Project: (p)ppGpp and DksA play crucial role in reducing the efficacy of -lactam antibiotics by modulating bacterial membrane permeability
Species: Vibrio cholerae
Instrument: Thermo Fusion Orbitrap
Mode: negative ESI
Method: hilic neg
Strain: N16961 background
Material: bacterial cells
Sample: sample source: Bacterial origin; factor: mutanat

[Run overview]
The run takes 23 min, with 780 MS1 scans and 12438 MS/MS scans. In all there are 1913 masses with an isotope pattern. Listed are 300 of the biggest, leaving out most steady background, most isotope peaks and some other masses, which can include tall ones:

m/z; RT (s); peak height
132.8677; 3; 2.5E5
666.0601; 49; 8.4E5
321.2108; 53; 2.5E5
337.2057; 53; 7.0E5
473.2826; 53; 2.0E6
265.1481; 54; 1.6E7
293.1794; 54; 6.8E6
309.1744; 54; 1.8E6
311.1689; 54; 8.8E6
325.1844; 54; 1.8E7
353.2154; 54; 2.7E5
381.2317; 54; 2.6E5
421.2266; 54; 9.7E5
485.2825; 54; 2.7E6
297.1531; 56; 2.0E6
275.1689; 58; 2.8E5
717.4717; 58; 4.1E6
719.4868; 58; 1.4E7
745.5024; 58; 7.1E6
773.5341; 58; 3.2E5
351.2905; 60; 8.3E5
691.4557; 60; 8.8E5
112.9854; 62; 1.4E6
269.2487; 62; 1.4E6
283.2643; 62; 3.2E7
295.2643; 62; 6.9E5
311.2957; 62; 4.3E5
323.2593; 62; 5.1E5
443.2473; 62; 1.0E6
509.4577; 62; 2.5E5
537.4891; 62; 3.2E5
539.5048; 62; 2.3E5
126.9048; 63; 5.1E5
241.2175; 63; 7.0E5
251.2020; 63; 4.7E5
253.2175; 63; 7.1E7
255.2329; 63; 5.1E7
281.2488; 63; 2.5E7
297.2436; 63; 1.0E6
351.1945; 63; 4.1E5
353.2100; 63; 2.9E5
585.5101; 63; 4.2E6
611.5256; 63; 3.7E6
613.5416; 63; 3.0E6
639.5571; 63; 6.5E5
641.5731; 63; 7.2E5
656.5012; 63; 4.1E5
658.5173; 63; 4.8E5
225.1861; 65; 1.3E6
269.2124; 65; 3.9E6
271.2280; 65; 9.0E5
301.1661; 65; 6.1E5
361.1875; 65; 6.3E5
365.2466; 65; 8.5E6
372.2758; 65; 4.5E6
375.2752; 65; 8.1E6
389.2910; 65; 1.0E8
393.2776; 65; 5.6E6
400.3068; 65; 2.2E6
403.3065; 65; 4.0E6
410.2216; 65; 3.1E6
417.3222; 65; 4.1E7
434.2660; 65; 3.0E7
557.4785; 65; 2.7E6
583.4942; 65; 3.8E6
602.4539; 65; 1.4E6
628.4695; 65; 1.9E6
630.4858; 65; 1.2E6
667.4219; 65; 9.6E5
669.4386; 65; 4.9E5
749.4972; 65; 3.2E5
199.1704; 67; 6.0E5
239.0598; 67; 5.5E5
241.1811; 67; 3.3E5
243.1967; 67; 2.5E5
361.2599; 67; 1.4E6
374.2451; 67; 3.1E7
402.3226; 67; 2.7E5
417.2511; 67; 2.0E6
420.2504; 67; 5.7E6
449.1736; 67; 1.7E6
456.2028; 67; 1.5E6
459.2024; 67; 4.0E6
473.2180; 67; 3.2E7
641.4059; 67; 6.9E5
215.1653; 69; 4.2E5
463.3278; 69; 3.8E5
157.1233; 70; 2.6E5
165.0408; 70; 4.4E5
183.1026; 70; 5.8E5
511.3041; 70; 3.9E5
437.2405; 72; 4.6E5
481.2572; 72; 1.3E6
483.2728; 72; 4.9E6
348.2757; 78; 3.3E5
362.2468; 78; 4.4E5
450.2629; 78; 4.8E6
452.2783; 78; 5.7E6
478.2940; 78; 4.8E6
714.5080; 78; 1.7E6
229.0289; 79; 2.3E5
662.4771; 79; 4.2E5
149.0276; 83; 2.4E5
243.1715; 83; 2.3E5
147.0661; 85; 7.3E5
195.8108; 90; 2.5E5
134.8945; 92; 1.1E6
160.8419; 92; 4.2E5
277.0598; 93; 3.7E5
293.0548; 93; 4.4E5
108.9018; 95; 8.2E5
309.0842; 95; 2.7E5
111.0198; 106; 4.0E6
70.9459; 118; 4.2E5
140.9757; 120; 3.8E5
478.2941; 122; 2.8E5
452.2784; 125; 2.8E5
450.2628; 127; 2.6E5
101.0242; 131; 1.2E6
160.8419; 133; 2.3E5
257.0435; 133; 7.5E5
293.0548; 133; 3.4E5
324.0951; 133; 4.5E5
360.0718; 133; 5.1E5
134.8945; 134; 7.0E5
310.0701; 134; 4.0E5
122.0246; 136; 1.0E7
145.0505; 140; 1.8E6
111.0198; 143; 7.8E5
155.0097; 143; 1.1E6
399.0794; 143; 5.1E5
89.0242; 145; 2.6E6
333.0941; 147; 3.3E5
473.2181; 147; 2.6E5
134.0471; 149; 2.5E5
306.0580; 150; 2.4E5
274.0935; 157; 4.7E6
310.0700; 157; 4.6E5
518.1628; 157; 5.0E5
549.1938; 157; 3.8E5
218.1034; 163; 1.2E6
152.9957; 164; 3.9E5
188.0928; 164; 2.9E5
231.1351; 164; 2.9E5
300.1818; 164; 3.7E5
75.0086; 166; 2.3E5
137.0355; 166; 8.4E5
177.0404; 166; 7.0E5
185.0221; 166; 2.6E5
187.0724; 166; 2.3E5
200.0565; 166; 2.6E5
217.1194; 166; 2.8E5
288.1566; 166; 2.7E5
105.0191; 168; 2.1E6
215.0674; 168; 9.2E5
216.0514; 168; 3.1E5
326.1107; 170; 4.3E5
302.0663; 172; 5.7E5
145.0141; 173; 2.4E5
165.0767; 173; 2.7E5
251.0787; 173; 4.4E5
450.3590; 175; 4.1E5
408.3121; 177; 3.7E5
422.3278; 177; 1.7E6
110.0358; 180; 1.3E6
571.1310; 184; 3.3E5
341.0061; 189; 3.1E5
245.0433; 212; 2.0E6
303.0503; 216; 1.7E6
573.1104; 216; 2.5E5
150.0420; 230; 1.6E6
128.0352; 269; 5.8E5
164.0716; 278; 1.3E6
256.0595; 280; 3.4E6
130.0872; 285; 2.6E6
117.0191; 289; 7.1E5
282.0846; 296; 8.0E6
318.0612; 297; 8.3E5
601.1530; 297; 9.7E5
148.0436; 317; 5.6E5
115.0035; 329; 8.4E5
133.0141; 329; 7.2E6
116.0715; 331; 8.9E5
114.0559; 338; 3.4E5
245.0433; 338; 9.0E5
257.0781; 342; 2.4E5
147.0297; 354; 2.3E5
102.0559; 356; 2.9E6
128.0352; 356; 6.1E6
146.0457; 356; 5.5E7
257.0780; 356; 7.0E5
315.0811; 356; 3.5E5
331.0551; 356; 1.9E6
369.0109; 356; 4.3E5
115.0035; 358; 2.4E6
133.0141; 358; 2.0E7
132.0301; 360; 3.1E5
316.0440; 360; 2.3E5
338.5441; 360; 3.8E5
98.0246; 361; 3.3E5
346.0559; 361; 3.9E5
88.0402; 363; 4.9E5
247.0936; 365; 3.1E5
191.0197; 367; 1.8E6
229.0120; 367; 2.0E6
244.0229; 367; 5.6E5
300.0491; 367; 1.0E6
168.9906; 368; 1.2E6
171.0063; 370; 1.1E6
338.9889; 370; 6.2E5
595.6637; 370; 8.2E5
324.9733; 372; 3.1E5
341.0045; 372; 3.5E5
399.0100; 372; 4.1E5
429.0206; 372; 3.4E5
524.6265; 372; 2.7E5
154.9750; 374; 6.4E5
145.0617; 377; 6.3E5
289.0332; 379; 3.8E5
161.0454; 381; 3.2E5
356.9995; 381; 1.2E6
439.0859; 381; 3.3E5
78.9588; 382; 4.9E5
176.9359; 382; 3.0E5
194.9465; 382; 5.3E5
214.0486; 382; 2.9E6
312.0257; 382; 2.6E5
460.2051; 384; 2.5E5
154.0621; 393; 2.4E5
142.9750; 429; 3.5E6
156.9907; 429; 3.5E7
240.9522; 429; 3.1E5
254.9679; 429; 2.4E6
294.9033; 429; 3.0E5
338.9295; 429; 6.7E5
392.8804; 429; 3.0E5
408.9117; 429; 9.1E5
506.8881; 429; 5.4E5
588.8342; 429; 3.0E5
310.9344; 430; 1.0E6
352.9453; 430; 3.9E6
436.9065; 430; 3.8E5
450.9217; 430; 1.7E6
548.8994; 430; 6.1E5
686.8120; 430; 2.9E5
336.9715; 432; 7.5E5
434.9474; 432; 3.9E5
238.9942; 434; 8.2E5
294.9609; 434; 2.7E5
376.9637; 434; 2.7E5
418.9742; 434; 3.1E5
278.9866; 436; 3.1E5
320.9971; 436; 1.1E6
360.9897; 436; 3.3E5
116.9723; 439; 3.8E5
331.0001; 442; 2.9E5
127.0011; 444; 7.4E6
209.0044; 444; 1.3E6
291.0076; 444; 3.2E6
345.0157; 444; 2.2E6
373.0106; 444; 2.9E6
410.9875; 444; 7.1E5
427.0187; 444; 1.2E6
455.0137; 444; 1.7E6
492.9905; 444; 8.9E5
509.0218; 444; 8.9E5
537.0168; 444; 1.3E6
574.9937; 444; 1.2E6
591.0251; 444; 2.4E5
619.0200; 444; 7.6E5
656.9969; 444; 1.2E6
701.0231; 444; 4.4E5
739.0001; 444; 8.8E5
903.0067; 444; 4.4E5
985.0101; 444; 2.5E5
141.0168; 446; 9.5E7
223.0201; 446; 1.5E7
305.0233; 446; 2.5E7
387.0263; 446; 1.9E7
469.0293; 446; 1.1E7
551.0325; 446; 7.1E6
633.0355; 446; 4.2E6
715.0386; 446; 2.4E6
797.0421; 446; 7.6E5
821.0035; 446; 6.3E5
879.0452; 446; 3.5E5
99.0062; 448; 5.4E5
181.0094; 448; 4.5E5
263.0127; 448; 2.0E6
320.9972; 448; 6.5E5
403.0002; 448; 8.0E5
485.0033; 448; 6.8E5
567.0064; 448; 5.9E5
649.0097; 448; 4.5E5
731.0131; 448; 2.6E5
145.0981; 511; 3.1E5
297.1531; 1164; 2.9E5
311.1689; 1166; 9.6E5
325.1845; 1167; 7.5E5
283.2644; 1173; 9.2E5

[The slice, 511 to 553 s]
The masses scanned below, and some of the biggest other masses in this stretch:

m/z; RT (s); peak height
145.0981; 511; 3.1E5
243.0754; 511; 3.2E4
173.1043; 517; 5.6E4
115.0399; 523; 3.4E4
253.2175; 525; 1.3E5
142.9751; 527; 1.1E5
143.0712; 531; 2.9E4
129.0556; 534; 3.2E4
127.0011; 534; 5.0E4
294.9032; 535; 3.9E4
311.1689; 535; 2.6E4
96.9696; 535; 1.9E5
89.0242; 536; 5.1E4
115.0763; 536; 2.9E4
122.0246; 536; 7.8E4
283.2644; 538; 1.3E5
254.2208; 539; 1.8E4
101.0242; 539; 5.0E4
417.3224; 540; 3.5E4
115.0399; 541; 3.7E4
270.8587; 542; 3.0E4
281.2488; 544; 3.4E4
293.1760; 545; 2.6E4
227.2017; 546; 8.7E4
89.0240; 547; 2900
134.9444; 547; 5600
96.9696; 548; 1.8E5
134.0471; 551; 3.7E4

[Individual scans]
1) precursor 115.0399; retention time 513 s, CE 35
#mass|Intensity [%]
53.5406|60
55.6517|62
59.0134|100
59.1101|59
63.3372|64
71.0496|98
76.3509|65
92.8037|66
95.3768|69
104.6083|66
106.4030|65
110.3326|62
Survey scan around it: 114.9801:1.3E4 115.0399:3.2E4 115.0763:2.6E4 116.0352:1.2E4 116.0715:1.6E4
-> C5H7O3-; most likely C5H8O3 as [M-H]-. No structure assigned. Much of the strong signal is not assigned to this ion. The spectrum may be mixed.

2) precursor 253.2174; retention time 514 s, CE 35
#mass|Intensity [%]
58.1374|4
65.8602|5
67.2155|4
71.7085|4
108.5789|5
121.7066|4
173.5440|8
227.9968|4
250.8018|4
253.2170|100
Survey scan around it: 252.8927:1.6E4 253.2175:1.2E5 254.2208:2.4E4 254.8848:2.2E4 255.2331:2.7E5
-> Tentative composition C16H29O2-. This scan alone may not settle the call.

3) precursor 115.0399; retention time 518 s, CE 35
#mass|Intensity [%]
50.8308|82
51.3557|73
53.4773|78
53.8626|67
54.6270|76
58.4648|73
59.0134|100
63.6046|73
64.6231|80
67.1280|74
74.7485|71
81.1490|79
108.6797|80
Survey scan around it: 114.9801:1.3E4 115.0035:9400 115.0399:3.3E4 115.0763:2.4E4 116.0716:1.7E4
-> The ion is C5H7O3-. This scan alone may not settle the call. Much of the strong signal is not assigned to this ion. The spectrum may be mixed.

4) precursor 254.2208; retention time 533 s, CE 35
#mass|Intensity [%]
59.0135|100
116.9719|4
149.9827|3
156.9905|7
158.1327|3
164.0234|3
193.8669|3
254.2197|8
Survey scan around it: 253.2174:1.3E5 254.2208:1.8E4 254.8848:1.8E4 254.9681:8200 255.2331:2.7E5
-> Tentative composition C16H29O2-. The selected precursor is its M+1 isotope peak. Estimated probability 0.75. The spectrum may be mixed.

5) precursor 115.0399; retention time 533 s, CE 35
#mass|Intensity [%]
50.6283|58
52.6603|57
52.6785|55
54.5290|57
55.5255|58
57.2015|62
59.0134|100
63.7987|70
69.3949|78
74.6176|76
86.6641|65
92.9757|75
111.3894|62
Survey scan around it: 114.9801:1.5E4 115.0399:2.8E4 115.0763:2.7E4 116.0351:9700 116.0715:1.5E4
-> The ion is C5H7O3-. This scan alone may not settle the call. Much of the strong signal is not assigned to this ion. The spectrum may be mixed.

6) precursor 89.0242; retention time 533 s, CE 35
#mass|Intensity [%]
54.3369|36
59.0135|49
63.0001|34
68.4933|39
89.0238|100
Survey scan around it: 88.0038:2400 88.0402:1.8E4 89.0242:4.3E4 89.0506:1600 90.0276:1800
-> The ion is C3H5O3-. This scan alone may not settle the call.

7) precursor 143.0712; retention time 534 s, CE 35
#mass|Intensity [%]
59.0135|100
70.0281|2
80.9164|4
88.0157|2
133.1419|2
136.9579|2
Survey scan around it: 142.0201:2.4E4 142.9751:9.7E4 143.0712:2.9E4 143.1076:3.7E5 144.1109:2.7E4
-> C7H11O3-; most likely C7H12O3 as [M-H]-. No structure assigned. Estimated probability 0.85. The spectrum may be mixed.
Peaks: 59.0135 C2H3O2- (loss of C5H8O)

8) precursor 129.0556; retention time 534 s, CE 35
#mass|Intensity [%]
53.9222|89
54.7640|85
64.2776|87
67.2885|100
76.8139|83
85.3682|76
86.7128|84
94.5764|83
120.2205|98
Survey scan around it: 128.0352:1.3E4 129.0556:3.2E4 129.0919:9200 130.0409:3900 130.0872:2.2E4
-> Tentative composition C6H9O3-. This scan alone may not settle the call. Much of the strong signal is not assigned to this ion.

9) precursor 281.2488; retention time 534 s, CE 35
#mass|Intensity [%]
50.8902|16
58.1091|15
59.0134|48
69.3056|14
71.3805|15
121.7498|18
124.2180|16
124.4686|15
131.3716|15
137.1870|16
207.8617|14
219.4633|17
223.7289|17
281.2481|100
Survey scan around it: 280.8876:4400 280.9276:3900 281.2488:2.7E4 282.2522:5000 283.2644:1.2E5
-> Tentative composition C18H33O2-. This scan alone may not settle the call. Much of the strong signal is not assigned to this ion.

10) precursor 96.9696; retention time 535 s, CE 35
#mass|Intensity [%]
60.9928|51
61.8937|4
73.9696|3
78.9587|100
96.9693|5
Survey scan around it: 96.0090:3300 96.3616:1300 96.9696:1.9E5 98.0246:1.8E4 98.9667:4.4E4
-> CH2ClO3-; most likely CH3ClO3 as [M-H]-. No structure assigned. This scan alone may not settle the call. Estimated probability 0.71.
Peaks: 60.9928 CHO3- (loss of HCl) | 78.9587 CClO2- (loss of H2O) | 96.9693 CH2ClO3- (precursor)
Candidates, with the chance of each: chloromethanetriol, OC(O)(O)Cl as [M-H]- 25% | Carbonic acid, O=C(O)O as [M+Cl]- 5% | something else 70%

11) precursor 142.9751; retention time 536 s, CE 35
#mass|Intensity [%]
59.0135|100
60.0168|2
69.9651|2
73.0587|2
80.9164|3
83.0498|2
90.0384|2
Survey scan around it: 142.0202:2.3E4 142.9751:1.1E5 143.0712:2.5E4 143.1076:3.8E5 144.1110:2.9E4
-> Tentative composition C2H4ClO5-. Another ion of the same compound would help confirm this. Estimated probability 0.81. The spectrum may be mixed.

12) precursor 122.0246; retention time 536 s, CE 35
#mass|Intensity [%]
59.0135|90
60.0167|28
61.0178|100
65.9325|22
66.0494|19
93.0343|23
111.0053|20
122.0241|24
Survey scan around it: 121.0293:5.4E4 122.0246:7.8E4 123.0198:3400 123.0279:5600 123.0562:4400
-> The ion is C6H4NO2-. This scan alone may not settle the call.

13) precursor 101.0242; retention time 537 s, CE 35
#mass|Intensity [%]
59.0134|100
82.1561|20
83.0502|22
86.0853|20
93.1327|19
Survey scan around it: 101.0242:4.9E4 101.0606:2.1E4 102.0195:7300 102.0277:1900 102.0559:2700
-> The ion is C4H5O3-. Estimated probability 0.98.
Peaks: 59.0134 C2H3O2- (loss of C2H2O)

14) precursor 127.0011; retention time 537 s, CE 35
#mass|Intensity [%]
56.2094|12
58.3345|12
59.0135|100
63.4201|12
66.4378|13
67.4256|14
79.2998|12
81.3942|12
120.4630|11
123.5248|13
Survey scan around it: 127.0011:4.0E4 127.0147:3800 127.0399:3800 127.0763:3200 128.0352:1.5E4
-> The ion is C3H4NaO4-. Another ion of the same compound would help confirm this. Much of the strong signal is not assigned to this ion.

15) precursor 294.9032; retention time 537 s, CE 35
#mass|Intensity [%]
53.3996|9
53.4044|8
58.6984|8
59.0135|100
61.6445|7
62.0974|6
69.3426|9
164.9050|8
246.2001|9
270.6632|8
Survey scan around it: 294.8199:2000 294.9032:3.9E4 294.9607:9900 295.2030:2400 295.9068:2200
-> Reads as salt cluster ion (C4H6O8ClK2-). This scan alone may not settle the call. Estimated probability 0.95.

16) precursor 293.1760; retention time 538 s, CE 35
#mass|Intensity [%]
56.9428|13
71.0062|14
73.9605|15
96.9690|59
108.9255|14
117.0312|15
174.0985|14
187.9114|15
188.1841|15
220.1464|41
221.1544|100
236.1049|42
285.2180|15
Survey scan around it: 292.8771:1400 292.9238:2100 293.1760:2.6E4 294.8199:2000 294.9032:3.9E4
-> The ion is C17H25O4-. This scan alone may not settle the call. Much of the strong signal is not assigned to this ion.

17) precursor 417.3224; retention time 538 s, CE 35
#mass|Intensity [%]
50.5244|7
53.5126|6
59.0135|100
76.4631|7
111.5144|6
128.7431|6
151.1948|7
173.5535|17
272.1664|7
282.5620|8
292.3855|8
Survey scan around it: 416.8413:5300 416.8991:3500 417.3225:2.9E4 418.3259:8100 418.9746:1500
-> The ion is C23H45O6-. Estimated probability 0.94.
Peaks: 59.0135 C2H3O2-

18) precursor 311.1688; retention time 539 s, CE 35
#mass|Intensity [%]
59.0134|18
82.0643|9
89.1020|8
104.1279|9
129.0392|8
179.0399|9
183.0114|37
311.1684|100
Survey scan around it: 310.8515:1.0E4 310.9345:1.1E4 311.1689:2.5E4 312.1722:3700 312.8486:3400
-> C17H27O3S-; most likely C17H28O3S as [M-H]-. No structure assigned. This scan alone may not settle the call. Estimated probability 0.70.
Peaks: 59.0134 C2H3O2- | 183.0114 C8H7O3S- (loss of C9H20) | 311.1684 C17H27O3S- (precursor)
Candidates for C17H28O3S [M-H]-, with the chance of each: 4-undecan-3-ylbenzenesulfonic acid, CCCCCCCCC(CC)c1ccc(S(=O)(=O)O)cc1 7% | 4-undecylbenzenesulfonic acid, CCCCCCCCCCCc1ccc(S(=O)(=O)O)cc1 5% | C11-LAS, CCCCCCC(CCCC)c1ccc(S(=O)(=O)O)cc1 4% | something else 84%

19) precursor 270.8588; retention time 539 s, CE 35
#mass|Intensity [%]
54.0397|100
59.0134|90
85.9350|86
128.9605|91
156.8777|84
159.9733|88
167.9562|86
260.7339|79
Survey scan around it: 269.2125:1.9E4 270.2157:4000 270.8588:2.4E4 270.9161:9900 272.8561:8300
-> Likely inorganic or metal-containing ion. Estimated probability 0.65.

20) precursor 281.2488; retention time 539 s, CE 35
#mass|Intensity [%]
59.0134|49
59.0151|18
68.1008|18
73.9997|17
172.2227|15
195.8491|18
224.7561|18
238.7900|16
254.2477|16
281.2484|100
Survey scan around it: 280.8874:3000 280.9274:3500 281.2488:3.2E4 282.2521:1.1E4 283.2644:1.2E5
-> Tentative composition C18H33O2-.

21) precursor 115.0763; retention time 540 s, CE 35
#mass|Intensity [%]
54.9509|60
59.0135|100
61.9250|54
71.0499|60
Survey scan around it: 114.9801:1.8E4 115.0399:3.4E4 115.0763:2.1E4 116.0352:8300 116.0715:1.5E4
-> C6H11O2-; most likely C6H12O2 as [M-H]-. No structure assigned. Estimated probability 0.73. The spectrum may be mixed.
Peaks: 59.0135 C2H3O2- (loss of C4H8) | 71.0499 C4H7O- (loss of C2H4O)
Candidates for C6H12O2 [M-H]-, with the chance of each: Butyl acetate, CCCCOC(C)=O 25% | 2-hydroperoxy-4-methylpent-1-ene, C=C(CC(C)C)OO 3% | something else 72%

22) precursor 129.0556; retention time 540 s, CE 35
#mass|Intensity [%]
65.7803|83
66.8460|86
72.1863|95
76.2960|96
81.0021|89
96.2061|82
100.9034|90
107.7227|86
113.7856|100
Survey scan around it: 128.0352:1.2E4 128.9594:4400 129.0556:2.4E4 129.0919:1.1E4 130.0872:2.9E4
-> Tentative composition C6H9O3-. This scan alone may not settle the call. Much of the strong signal is not assigned to this ion.

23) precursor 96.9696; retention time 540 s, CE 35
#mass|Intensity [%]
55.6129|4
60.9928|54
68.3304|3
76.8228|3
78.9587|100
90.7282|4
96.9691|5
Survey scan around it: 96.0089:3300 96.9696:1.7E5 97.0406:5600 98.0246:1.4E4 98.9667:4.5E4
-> CH2ClO3-; most likely CH3ClO3 as [M-H]-. No structure assigned. This scan alone may not settle the call. Estimated probability 0.79.
Peaks: 60.9928 CHO3- (loss of HCl) | 78.9587 CClO2- (loss of H2O) | 96.9691 CH2ClO3- (precursor)
Candidates, with the chance of each: chloromethanetriol, OC(O)(O)Cl as [M-H]- 34% | Carbonic acid, O=C(O)O as [M+Cl]- 7% | something else 59%

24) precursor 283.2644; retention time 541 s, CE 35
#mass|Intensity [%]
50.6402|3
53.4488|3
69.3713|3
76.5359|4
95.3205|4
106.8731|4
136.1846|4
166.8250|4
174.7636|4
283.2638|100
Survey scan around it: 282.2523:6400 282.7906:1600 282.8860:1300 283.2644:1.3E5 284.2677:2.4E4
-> Tentative composition C18H35O2-. This scan alone may not settle the call.

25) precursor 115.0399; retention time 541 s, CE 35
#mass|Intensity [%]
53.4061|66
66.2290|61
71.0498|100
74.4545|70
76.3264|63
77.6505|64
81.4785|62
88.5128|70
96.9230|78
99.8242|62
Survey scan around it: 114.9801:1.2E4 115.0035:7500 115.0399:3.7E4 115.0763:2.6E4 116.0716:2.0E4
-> The ion is C5H7O3-. This scan alone may not settle the call. Much of the strong signal is not assigned to this ion. The spectrum may be mixed.

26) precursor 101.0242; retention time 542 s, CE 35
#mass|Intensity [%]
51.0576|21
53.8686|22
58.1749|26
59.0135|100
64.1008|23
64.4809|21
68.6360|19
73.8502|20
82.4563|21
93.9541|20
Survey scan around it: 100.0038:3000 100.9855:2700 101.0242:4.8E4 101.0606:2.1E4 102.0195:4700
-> Tentative composition C4H5O3-. Much of the strong signal is not assigned to this ion.

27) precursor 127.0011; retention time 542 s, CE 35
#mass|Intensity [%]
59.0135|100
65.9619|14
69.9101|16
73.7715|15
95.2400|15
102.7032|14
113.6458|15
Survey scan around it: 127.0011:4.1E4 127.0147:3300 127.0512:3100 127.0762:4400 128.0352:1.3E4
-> C3H4NaO4-; most likely C3H6O4 as [M+Na-2H]-. No structure assigned. Another ion of the same compound would help confirm this. Estimated probability 0.86.
Peaks: 59.0135 C2H3O2- (loss of CHNaO2)

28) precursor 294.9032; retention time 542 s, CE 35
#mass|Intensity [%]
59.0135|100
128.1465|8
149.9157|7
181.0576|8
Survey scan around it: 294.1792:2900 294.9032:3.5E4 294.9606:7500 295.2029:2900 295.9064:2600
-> Reads as salt cluster ion (C4H6O8ClK2-). This scan alone may not settle the call. Estimated probability 0.95.

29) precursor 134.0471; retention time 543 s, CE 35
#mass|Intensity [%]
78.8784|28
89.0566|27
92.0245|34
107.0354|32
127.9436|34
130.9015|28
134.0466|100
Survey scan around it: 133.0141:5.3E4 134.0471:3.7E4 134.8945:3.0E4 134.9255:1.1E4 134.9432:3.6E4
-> The ion is C5H4N5-.

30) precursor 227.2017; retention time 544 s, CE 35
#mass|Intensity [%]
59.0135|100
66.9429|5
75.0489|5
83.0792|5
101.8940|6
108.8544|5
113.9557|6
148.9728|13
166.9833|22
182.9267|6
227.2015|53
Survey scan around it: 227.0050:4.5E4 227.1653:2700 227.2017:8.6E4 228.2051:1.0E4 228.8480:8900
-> C14H27O2-; most likely C14H28O2 as [M-H]-. No structure assigned. This scan alone may not settle the call. Estimated probability 0.89.
Peaks: 59.0135 C2H3O2- (loss of C12H24) | 227.2015 C14H27O2- (precursor)
Candidates for C14H28O2 [M-H]-, with the chance of each: Dodecyl acetate, CCCCCCCCCCCCOC(C)=O 23% | something else 77%

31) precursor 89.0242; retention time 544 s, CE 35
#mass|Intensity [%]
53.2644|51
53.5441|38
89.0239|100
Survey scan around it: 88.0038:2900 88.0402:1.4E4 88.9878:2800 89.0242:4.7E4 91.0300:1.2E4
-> Tentative composition C3H5O3-. This scan alone may not settle the call.

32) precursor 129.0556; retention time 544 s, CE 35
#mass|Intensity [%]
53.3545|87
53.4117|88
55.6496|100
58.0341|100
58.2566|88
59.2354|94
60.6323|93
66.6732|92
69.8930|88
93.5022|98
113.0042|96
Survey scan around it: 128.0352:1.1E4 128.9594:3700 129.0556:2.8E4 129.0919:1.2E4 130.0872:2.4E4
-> The ion is C6H9O3-. This scan alone may not settle the call. Much of the strong signal is not assigned to this ion.

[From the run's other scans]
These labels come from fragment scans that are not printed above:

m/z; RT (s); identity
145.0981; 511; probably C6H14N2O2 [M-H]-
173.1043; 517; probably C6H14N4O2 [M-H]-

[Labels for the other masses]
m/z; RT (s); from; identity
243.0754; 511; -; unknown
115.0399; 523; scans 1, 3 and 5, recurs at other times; probably C5H8O3 [M-H]- (the spectrum may be mixed) (perhaps background, or a peak's tail)
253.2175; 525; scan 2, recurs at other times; tentatively C16H29O2- (perhaps background, or a peak's tail)
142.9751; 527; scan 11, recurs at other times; tentatively C2H4ClO5- (the spectrum may be mixed) (perhaps background, or a peak's tail)
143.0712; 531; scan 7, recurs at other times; probably C7H12O3 [M-H]- (the spectrum may be mixed) (perhaps background, or a peak's tail)
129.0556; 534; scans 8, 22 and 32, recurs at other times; tentatively C6H9O3- (the spectrum may be mixed) (perhaps background, or a peak's tail)
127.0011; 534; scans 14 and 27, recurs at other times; probably C3H6O4 [M+Na-2H]- (perhaps background, or a peak's tail)
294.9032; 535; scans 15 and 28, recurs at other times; probably a salt cluster ion (perhaps background, or a peak's tail)
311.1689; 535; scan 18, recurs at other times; probably C17H28O3S [M-H]- (perhaps background, or a peak's tail)
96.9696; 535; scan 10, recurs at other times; probably CH3ClO3 [M-H]- (perhaps background, or a peak's tail)
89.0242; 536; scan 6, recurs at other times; probably C3H5O3- (perhaps background, or a peak's tail)
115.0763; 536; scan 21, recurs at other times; probably C6H12O2 [M-H]- (the spectrum may be mixed) (perhaps background, or a peak's tail)
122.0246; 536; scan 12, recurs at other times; probably C6H4NO2- (perhaps background, or a peak's tail)
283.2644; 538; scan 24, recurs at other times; tentatively C18H35O2- (perhaps background, or a peak's tail)
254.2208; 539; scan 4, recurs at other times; perhaps an isotope peak of C16H29O2- (perhaps background, or a peak's tail)
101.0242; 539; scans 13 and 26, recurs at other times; C4H5O3- (perhaps background, or a peak's tail)
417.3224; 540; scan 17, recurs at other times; C23H45O6- (perhaps background, or a peak's tail)
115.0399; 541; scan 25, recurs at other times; probably C5H7O3- (the spectrum may be mixed) (perhaps background, or a peak's tail)
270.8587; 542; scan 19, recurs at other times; probably an inorganic or metal-containing ion (perhaps background, or a peak's tail)
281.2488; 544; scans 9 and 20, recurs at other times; tentatively C18H33O2- (the spectrum may be mixed) (perhaps background, or a peak's tail)
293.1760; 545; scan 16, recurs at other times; probably C17H25O4- (the spectrum may be mixed) (perhaps background, or a peak's tail)
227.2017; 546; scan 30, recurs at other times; probably C14H28O2 [M-H]- (perhaps background, or a peak's tail)
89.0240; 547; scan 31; tentatively C3H5O3-
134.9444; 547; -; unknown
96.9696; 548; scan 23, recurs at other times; probably CH3ClO3 [M-H]- (perhaps background, or a peak's tail)
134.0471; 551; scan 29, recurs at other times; probably C5H4N5- (perhaps background, or a peak's tail)